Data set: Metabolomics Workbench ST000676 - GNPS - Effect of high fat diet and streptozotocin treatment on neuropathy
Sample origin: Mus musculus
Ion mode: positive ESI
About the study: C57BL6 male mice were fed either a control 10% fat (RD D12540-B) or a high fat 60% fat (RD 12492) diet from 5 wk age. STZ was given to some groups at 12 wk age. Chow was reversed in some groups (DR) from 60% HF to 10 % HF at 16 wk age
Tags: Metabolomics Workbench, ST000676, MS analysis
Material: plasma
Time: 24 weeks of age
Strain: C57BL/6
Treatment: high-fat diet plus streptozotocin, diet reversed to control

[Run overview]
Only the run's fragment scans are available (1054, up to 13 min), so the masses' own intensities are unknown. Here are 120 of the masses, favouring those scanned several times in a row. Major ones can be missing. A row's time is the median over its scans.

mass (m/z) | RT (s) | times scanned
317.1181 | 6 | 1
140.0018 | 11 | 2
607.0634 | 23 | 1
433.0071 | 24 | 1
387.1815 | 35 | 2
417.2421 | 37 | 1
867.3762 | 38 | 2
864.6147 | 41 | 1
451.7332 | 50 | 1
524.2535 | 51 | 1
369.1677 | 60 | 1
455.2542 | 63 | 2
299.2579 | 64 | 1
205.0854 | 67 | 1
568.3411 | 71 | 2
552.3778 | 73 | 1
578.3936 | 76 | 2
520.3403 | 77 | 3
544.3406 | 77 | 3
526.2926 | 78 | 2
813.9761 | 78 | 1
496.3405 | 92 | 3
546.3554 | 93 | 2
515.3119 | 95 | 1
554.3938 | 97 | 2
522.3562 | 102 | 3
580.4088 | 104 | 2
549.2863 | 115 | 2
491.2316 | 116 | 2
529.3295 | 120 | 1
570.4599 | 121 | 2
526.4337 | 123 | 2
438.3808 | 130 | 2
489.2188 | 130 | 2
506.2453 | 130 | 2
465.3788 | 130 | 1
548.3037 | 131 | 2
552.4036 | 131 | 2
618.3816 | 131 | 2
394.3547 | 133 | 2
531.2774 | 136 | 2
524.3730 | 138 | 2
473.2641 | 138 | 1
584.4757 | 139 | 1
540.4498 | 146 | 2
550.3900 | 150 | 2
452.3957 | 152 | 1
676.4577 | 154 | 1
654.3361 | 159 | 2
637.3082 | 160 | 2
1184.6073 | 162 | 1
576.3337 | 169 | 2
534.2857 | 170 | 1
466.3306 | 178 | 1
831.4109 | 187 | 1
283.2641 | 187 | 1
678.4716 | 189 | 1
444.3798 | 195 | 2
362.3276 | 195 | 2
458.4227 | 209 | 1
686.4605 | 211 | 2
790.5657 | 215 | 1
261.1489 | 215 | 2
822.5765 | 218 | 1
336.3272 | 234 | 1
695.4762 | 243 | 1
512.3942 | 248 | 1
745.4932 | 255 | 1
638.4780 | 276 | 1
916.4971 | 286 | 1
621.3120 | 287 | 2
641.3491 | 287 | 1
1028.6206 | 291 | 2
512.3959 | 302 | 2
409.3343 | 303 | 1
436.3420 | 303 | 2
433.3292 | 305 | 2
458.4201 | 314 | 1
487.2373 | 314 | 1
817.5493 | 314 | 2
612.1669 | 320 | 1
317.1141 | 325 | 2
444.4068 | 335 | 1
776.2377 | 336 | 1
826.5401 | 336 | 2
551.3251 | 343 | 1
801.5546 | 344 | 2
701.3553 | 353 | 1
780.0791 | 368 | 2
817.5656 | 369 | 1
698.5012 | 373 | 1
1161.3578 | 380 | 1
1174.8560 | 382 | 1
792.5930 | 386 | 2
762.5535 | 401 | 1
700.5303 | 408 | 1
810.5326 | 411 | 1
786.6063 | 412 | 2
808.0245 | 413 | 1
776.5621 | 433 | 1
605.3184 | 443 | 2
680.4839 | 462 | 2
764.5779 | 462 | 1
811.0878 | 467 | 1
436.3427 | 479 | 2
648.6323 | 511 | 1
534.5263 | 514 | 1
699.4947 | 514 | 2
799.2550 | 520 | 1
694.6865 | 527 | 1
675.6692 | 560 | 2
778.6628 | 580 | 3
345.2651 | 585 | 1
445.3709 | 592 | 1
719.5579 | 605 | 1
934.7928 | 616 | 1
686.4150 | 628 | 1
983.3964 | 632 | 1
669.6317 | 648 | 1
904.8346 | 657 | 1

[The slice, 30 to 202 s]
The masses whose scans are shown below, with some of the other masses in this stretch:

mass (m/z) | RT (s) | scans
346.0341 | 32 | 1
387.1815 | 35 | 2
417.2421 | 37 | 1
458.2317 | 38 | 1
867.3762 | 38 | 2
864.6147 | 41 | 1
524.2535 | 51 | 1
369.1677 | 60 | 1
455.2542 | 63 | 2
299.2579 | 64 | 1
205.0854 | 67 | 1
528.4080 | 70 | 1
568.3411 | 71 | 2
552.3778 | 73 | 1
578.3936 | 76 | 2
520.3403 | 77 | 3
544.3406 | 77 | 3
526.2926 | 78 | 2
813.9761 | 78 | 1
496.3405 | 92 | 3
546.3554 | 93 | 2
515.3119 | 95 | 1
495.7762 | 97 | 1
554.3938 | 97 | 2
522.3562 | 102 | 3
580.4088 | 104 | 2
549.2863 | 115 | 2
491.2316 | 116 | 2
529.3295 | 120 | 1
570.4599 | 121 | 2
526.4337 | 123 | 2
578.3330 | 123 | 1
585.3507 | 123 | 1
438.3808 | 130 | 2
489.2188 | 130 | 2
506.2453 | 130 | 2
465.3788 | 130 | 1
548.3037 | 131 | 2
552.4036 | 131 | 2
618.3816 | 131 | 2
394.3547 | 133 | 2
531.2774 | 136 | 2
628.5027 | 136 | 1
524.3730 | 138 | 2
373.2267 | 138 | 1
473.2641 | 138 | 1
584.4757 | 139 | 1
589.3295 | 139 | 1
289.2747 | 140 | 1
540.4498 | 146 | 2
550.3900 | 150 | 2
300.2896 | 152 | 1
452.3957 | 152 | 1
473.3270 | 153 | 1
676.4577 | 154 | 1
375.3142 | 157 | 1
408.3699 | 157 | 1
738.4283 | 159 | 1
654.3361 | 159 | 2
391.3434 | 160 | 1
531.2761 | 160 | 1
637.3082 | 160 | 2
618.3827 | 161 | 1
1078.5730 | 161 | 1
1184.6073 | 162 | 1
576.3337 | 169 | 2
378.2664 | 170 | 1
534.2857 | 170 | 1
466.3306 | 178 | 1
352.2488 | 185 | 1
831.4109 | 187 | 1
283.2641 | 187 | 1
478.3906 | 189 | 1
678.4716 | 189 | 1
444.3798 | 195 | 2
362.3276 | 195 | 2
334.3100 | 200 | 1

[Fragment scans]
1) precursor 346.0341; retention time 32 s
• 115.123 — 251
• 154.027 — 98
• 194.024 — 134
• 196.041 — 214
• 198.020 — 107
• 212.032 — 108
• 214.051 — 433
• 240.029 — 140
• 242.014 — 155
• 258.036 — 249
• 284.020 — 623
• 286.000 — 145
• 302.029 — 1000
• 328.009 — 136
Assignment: Small ions: 115.123 C6H15N2+. No formula scored well. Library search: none.

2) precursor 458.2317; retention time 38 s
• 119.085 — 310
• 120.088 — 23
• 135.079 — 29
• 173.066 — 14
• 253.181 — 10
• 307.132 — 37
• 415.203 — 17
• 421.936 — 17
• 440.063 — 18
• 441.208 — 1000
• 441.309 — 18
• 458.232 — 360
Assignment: Candidate ion formulas, none certain: C21H36N3O6S+, score 0.10. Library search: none.

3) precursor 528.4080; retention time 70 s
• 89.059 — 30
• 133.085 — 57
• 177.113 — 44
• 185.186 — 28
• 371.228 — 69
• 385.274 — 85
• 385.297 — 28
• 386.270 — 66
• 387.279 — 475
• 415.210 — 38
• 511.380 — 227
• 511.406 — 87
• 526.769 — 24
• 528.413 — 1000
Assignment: Best ion formula, uncertain: C26H58NO9+. This scan alone may not settle the call.

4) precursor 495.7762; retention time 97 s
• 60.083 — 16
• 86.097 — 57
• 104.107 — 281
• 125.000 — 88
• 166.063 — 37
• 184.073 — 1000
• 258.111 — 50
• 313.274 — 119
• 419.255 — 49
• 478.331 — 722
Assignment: Small ions: 104.107 C5H14NO+, 86.097 C5H12N+. No formula scored well. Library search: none.

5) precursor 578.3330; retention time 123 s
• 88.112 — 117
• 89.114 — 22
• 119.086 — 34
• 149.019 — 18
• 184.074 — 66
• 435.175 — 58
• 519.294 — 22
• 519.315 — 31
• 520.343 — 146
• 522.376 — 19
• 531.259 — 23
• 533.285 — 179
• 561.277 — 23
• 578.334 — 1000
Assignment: Small ions: 119.086 C9H11+, 88.112 C5H14N+. No formula scored well. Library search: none.

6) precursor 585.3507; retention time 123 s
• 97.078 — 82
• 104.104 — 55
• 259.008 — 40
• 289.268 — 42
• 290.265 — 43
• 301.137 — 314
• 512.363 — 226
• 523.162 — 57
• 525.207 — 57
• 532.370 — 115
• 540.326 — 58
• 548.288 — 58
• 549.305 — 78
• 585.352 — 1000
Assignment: Losses from the precursor: CH3NO to 540.326. No formula scored well. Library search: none.

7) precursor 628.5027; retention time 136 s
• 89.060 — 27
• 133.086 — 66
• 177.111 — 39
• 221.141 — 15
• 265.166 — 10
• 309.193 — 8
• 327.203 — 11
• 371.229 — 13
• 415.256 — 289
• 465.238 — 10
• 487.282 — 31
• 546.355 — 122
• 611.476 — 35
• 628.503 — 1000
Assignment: Likely formula C32H66O10 ([M+NH4]+, ion C32H70NO10+). Class: Organooxygen compounds.
Structure candidates for C32H66O10 [M+NH4]+, most likely first: CCCCCCCCCCCCCCOCCOCCOCCOCCOCCOCCOCCOCCOCCO 44%; CCCCCCCCCCCCC(C)OCCOCCOCCOCCOCCOCCOCCOCCOCCO (in silico) 3%; other 53%
Assigned peaks: 89.060 C4H9O2+; 133.086 C6H13O3+; 177.111 C8H17O4+; 371.229 C16H35O9+; 415.256 C18H39O10+; 611.476 C32H67O10+ (NH3 lost); 628.503 C32H70NO10+ precursor

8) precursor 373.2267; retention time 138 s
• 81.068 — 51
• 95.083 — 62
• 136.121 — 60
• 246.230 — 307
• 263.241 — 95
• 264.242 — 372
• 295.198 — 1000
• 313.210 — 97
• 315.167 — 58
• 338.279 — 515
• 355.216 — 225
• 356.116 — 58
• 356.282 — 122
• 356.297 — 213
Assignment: Best ion formula, uncertain: C19H33O7+. The call may need more than this one scan. Much of the strong signal is not assigned to this ion.

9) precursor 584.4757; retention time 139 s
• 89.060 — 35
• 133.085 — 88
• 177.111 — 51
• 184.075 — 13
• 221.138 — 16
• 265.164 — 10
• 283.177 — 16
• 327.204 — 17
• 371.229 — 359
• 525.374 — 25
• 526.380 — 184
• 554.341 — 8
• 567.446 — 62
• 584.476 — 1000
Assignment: [M+NH4]+ of C30H62O9; a weak lead is CCCCCCCCCCCCCCOCCOCCOCCOCCOCCOCCOCCOCCO or something close to it. Class: Organooxygen compounds.
Structure candidates for C30H62O9 [M+NH4]+, most likely first: CCCCCCCCCCCCCCOCCOCCOCCOCCOCCOCCOCCOCCO 39%; CCCCCCCCCCCCC(C)OCCOCCOCCOCCOCCOCCOCCOCCO (in silico) 5%; other 56%
Assigned peaks: 89.060 C4H9O2+; 133.085 C6H13O3+; 177.111 C8H17O4+; 221.138 C10H21O5+; 327.204 C14H31O8+; 371.229 C16H35O9+; 567.446 C30H63O9+ (NH3 lost); 584.476 C30H66NO9+ precursor

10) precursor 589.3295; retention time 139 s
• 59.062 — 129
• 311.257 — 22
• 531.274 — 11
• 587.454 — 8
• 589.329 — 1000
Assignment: Best ion formula, uncertain: C35H45N2O6+. This ion alone may not settle the call.

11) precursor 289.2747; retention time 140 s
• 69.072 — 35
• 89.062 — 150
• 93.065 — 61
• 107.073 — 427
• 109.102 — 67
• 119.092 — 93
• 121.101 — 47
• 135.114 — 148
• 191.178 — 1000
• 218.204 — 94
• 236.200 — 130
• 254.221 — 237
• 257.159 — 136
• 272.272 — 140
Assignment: Best ion formula, uncertain: C17H37O3+. This scan alone may not settle the call.

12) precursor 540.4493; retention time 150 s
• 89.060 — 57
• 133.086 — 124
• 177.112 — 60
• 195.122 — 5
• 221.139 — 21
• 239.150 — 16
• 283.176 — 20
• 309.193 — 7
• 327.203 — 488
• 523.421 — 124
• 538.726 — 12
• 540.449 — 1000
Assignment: Likely formula C28H58O8 ([M+NH4]+, ion C28H62NO8+).
Structure candidates for C28H58O8 [M+NH4]+, most likely first: CCCCCCCCCCCCCCOCCOCCOCCOCCOCCOCCOCCO 26%; CCCCCCCCCCCCC(C)OCCOCCOCCOCCOCCOCCOCCO (in silico) 6%; other 68%
Assigned peaks: 283.176 C12H27O7+; 327.203 C14H31O8+; 523.421 C28H59O8+ (NH3 lost); 540.449 C28H62NO8+ precursor

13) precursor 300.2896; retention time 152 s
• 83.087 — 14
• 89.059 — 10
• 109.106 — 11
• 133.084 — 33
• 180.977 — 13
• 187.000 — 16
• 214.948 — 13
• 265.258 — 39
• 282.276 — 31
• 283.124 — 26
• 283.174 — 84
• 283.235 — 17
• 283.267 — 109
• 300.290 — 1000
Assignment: The ion is C18H38NO2+.

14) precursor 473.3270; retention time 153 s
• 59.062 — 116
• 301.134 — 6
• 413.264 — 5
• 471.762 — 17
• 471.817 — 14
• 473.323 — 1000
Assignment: Best ion formula, uncertain: C24H50KO6+. This ion alone may not settle the call.

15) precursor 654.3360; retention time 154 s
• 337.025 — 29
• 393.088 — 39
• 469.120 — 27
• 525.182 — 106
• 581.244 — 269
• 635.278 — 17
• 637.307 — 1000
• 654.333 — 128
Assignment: Tentatively CC(C)(C)c1ccc(OP2(=O)OCC3(CO2)COP(=O)(Oc2ccc(C(C)(C)C)cc2C(C)(C)C)OC3)c(C(C)(C)C)c1 (C33H50O8P2, [M+NH4]+).
Structure candidates for C33H50O8P2 [M+NH4]+, most likely first: CC(C)(C)c1ccc(OP2(=O)OCC3(CO2)COP(=O)(Oc2ccc(C(C)(C)C)cc2C(C)(C)C)OC3)c(C(C)(C)C)c1 63%; other 37%
Assigned peaks: 525.182 C25H35O8P2+; 581.244 C29H43O8P2+ (C4H11N lost); 637.307 C33H51O8P2+ (NH3 lost); 654.333 C33H54NO8P2+ precursor

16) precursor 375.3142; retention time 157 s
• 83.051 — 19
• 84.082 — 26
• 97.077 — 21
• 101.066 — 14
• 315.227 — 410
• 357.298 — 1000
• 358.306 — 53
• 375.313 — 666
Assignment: Likely formula C21H42O5 ([M+H]+, ion C21H43O5+).
Structure candidates for C21H42O5 [M+H]+, most likely first: [3-hydroxy-2,2-bis(hydroxymethyl)propyl] hexadecanoate, CCCCCCCCCCCCCCCC(=O)OCC(CO)(CO)CO 20%; other 80%
Assigned peaks: 357.298 C21H41O4+ (H2O lost); 375.313 C21H43O5+ precursor

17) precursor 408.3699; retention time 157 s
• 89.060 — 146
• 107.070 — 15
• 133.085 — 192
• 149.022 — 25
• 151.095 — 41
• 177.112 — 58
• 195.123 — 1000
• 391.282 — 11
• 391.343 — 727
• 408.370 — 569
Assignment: [M+NH4]+ of C22H46O5; a weak lead is 2-[2-[2-(2-tetradecoxyethoxy)ethoxy]ethoxy]ethanol, CCCCCCCCCCCCCCOCCOCCOCCOCCO or something close to it. Class: Organooxygen compounds.
Assigned peaks: 151.095 C6H15O4+; 195.123 C8H19O5+; 391.343 C22H47O5+ (NH3 lost); 408.370 C22H50NO5+ precursor

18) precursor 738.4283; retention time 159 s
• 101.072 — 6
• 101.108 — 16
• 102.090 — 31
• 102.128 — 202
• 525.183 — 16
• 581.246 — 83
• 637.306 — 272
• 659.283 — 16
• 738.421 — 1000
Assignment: Small ions: 102.128 C6H16N+, 101.108 C5H13N2+. No formula scored well. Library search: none.

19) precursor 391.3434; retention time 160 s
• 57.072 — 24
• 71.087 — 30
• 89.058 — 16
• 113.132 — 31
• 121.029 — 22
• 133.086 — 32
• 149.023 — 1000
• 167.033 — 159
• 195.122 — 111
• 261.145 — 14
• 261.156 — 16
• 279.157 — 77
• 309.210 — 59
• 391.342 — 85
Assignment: Elutes with scan 17, and the two masses fit one molecule, C22H46O5, as [M+NH4]+ there and [M+H]+ here. The ion is then C22H47O5+.

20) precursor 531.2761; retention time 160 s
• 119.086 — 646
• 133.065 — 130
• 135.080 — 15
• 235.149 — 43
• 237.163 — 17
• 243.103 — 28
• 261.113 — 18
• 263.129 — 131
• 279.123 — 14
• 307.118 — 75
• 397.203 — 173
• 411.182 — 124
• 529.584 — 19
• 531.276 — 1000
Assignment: Best ion formula, uncertain: C33H39O6+. This ion alone may not settle the call.
Assigned peaks: 119.086 C9H11+; 133.065 C9H9O+; 235.149 C18H19+; 243.103 C15H15O3+; 263.129 C15H19O4+; 307.118 C16H19O6+; 397.203 C24H29O5+; 411.182 C24H27O6+; 531.276 C33H39O6+ precursor

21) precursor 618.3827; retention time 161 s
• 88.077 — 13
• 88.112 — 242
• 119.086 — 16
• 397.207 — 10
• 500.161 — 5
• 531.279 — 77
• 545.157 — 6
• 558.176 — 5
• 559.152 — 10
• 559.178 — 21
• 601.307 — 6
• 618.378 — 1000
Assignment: Small ions: 119.086 C9H11+, 88.112 C5H14N+, 88.077 C4H10NO+. Candidate ion formulas, none certain: C31H56NO11+, score 0.08. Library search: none.

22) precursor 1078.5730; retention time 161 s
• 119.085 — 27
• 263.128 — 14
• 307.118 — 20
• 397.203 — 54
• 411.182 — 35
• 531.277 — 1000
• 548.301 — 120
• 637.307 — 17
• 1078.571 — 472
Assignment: Best ion formula, uncertain: C66H80NO12+. This ion alone may not settle the call. Much of the strong signal is not assigned to this ion.

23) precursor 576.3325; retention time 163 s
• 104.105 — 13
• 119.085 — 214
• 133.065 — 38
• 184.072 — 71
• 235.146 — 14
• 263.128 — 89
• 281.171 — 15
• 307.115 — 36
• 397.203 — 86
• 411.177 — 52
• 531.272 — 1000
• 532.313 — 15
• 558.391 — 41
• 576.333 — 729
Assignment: Losses from the precursor: C2H7N to 531.272. Small ions: 119.085 C9H11+. No formula scored well. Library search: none.

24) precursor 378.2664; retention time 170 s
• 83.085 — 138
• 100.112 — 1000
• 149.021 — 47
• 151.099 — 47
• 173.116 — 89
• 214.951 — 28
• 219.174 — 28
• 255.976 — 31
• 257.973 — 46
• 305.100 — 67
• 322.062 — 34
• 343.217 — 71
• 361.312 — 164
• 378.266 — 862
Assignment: Likely formula C22H35NO4 ([M+H]+, ion C22H36NO4+). Class: Benzene and substituted derivatives.
Structure candidates for C22H35NO4 [M+H]+, most likely first: CCCCCCCCOC(=O)c1ccccc1C(=O)OCCN(CC)CC 14%; other 86%
Assigned peaks: 83.085 C6H11+; 100.112 C6H14N+; 173.116 C9H17O3+; 378.266 C22H36NO4+ precursor

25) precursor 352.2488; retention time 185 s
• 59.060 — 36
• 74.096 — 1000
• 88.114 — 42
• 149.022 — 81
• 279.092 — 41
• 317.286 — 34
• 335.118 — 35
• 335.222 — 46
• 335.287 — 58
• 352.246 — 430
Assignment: The ion is C20H34NO4+.
Assigned peaks: 74.096 C4H12N+; 149.022 C8H5O3+; 335.222 C20H31O4+ (NH3 lost); 352.246 C20H34NO4+ precursor

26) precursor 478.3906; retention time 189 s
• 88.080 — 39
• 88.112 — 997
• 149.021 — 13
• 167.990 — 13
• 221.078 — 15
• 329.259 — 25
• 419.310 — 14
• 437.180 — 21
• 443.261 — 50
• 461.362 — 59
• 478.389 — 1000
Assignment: The ion is C29H52NO4+.
Assigned peaks: 88.112 C5H14N+; 461.362 C29H49O4+ (NH3 lost); 478.389 C29H52NO4+ precursor

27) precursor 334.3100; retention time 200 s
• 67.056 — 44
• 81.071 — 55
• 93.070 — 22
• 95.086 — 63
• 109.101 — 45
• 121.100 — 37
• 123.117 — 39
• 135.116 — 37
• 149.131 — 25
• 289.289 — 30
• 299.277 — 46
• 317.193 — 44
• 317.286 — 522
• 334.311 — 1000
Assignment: The ion is C22H40NO+.
Assigned peaks: 81.071 C6H9+; 93.070 C7H9+; 95.086 C7H11+; 109.101 C8H13+; 121.100 C9H13+; 123.117 C9H15+; 135.116 C10H15+; 149.131 C11H17+; 289.289 C21H37+ (CH3NO lost); 317.286 C22H37O+ (NH3 lost); 334.311 C22H40NO+ precursor

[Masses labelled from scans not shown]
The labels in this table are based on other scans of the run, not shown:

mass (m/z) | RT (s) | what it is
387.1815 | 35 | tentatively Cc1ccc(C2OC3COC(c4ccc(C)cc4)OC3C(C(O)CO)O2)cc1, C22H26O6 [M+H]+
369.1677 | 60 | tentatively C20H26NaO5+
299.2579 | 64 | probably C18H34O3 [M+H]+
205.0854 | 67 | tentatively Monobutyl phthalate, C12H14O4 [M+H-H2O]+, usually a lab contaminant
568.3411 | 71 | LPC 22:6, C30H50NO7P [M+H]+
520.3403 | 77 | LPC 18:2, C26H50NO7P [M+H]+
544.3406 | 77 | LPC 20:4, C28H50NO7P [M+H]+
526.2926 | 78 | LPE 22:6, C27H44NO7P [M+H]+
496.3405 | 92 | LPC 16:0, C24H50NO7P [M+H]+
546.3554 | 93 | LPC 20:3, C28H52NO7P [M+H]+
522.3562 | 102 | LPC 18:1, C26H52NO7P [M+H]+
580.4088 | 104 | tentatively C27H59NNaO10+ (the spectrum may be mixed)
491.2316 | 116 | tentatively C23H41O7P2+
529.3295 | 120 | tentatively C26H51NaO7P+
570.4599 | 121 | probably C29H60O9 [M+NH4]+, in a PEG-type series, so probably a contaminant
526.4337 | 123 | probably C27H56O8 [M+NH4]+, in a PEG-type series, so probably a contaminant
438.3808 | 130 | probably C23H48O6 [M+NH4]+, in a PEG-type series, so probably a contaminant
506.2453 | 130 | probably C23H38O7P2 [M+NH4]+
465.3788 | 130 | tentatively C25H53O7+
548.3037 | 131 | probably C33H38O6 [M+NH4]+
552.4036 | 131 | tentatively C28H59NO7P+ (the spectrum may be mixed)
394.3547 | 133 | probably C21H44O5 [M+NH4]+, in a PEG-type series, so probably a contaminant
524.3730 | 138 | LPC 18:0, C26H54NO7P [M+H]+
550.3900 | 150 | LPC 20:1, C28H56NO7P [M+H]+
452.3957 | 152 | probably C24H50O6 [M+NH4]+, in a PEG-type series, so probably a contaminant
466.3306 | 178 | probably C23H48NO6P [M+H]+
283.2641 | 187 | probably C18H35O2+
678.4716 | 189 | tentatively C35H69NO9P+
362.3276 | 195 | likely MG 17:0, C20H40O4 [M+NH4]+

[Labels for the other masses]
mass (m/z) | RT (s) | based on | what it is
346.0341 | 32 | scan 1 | unknown
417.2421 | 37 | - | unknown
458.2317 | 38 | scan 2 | unknown
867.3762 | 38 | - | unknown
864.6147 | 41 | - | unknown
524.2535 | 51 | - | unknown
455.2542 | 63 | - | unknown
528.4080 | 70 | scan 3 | tentatively C26H58NO9+
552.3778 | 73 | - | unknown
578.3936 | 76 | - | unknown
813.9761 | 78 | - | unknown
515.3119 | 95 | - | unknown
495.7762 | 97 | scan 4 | unknown
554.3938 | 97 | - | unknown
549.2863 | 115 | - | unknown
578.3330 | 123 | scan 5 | unknown
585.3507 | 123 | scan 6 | unknown
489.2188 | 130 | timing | probably [M+H]+ of the molecule that gives 506.2453 (C23H38O7P2)
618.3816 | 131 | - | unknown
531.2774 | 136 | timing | probably [M+H]+ of the molecule that gives 548.3037 (C33H38O6)
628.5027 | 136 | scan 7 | probably C32H66O10 [M+NH4]+, in a PEG-type series, so probably a contaminant
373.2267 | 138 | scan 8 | tentatively C19H33O7+ (the spectrum may be mixed)
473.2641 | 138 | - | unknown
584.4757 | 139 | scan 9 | tentatively CCCCCCCCCCCCCCOCCOCCOCCOCCOCCOCCOCCOCCO or an isomer, C30H62O9 [M+NH4]+, usually a lab contaminant
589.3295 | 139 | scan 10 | tentatively C35H45N2O6+
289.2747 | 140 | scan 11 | tentatively C17H37O3+
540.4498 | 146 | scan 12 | probably C28H58O8 [M+NH4]+, in a PEG-type series, so probably a contaminant
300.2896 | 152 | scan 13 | probably C18H38NO2+
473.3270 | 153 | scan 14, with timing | probably [M+K]+ of the molecule that gives 452.3957 (C24H50O6), in a PEG-type series, so probably a contaminant
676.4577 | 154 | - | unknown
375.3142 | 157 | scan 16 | probably C21H42O5 [M+H]+
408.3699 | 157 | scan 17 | tentatively 2-[2-[2-(2-tetradecoxyethoxy)ethoxy]ethoxy]ethanol or an isomer, C22H46O5 [M+NH4]+, usually a lab contaminant
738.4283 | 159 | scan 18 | unknown
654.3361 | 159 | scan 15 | tentatively CC(C)(C)c1ccc(OP2(=O)OCC3(CO2)COP(=O)(Oc2ccc(C(C)(C)C)cc2C(C)(C)C)OC3)c(C(C)(C)C)c1, C33H50O8P2 [M+NH4]+, usually a lab contaminant
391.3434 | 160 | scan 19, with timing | probably [M+H]+ of the molecule that gives 408.3699 (C22H46O5), usually a lab contaminant
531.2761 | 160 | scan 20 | tentatively C33H39O6+
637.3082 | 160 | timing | probably [M+H]+ of the molecule that gives 654.3361 (C33H50O8P2), usually a lab contaminant
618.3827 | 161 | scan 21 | unknown
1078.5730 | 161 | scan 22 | tentatively C66H80NO12+ (the spectrum may be mixed)
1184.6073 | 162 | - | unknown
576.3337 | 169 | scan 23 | unknown
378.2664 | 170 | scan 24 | probably C22H35NO4 [M+H]+
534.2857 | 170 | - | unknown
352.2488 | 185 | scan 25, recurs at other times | C20H34NO4+ (perhaps background, or a peak's tail)
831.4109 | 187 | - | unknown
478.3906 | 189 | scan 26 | C29H52NO4+
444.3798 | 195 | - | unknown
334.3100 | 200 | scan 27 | C22H40NO+

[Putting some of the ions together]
- At 130 s, 2 masses probably come from one molecule, C23H38O7P2: 506.2453 [M+NH4]+ and 489.2188 [M+H]+.
- At 131 s, 2 masses probably come from one molecule, C33H38O6: 548.3037 [M+NH4]+ and 531.2774 [M+H]+.
- At 152 s, 2 masses probably come from one molecule, C24H50O6, in a PEG-type series, so probably a contaminant: 452.3957 [M+NH4]+ and 473.3270 [M+K]+.
- At 157 s, 2 masses probably come from one molecule, tentatively 2-[2-[2-(2-tetradecoxyethoxy)ethoxy]ethoxy]ethanol or an isomer (C22H46O5), usually a lab contaminant: 408.3699 [M+NH4]+ and 391.3434 [M+H]+.
- At 159 s, 2 masses probably come from one molecule, tentatively CC(C)(C)c1ccc(OP2(=O)OCC3(CO2)COP(=O)(Oc2ccc(C(C)(C)C)cc2C(C)(C)C)OC3)c(C(C)(C)C)c1 (C33H50O8P2), usually a lab contaminant: 654.3361 [M+NH4]+ and 637.3082 [M+H]+.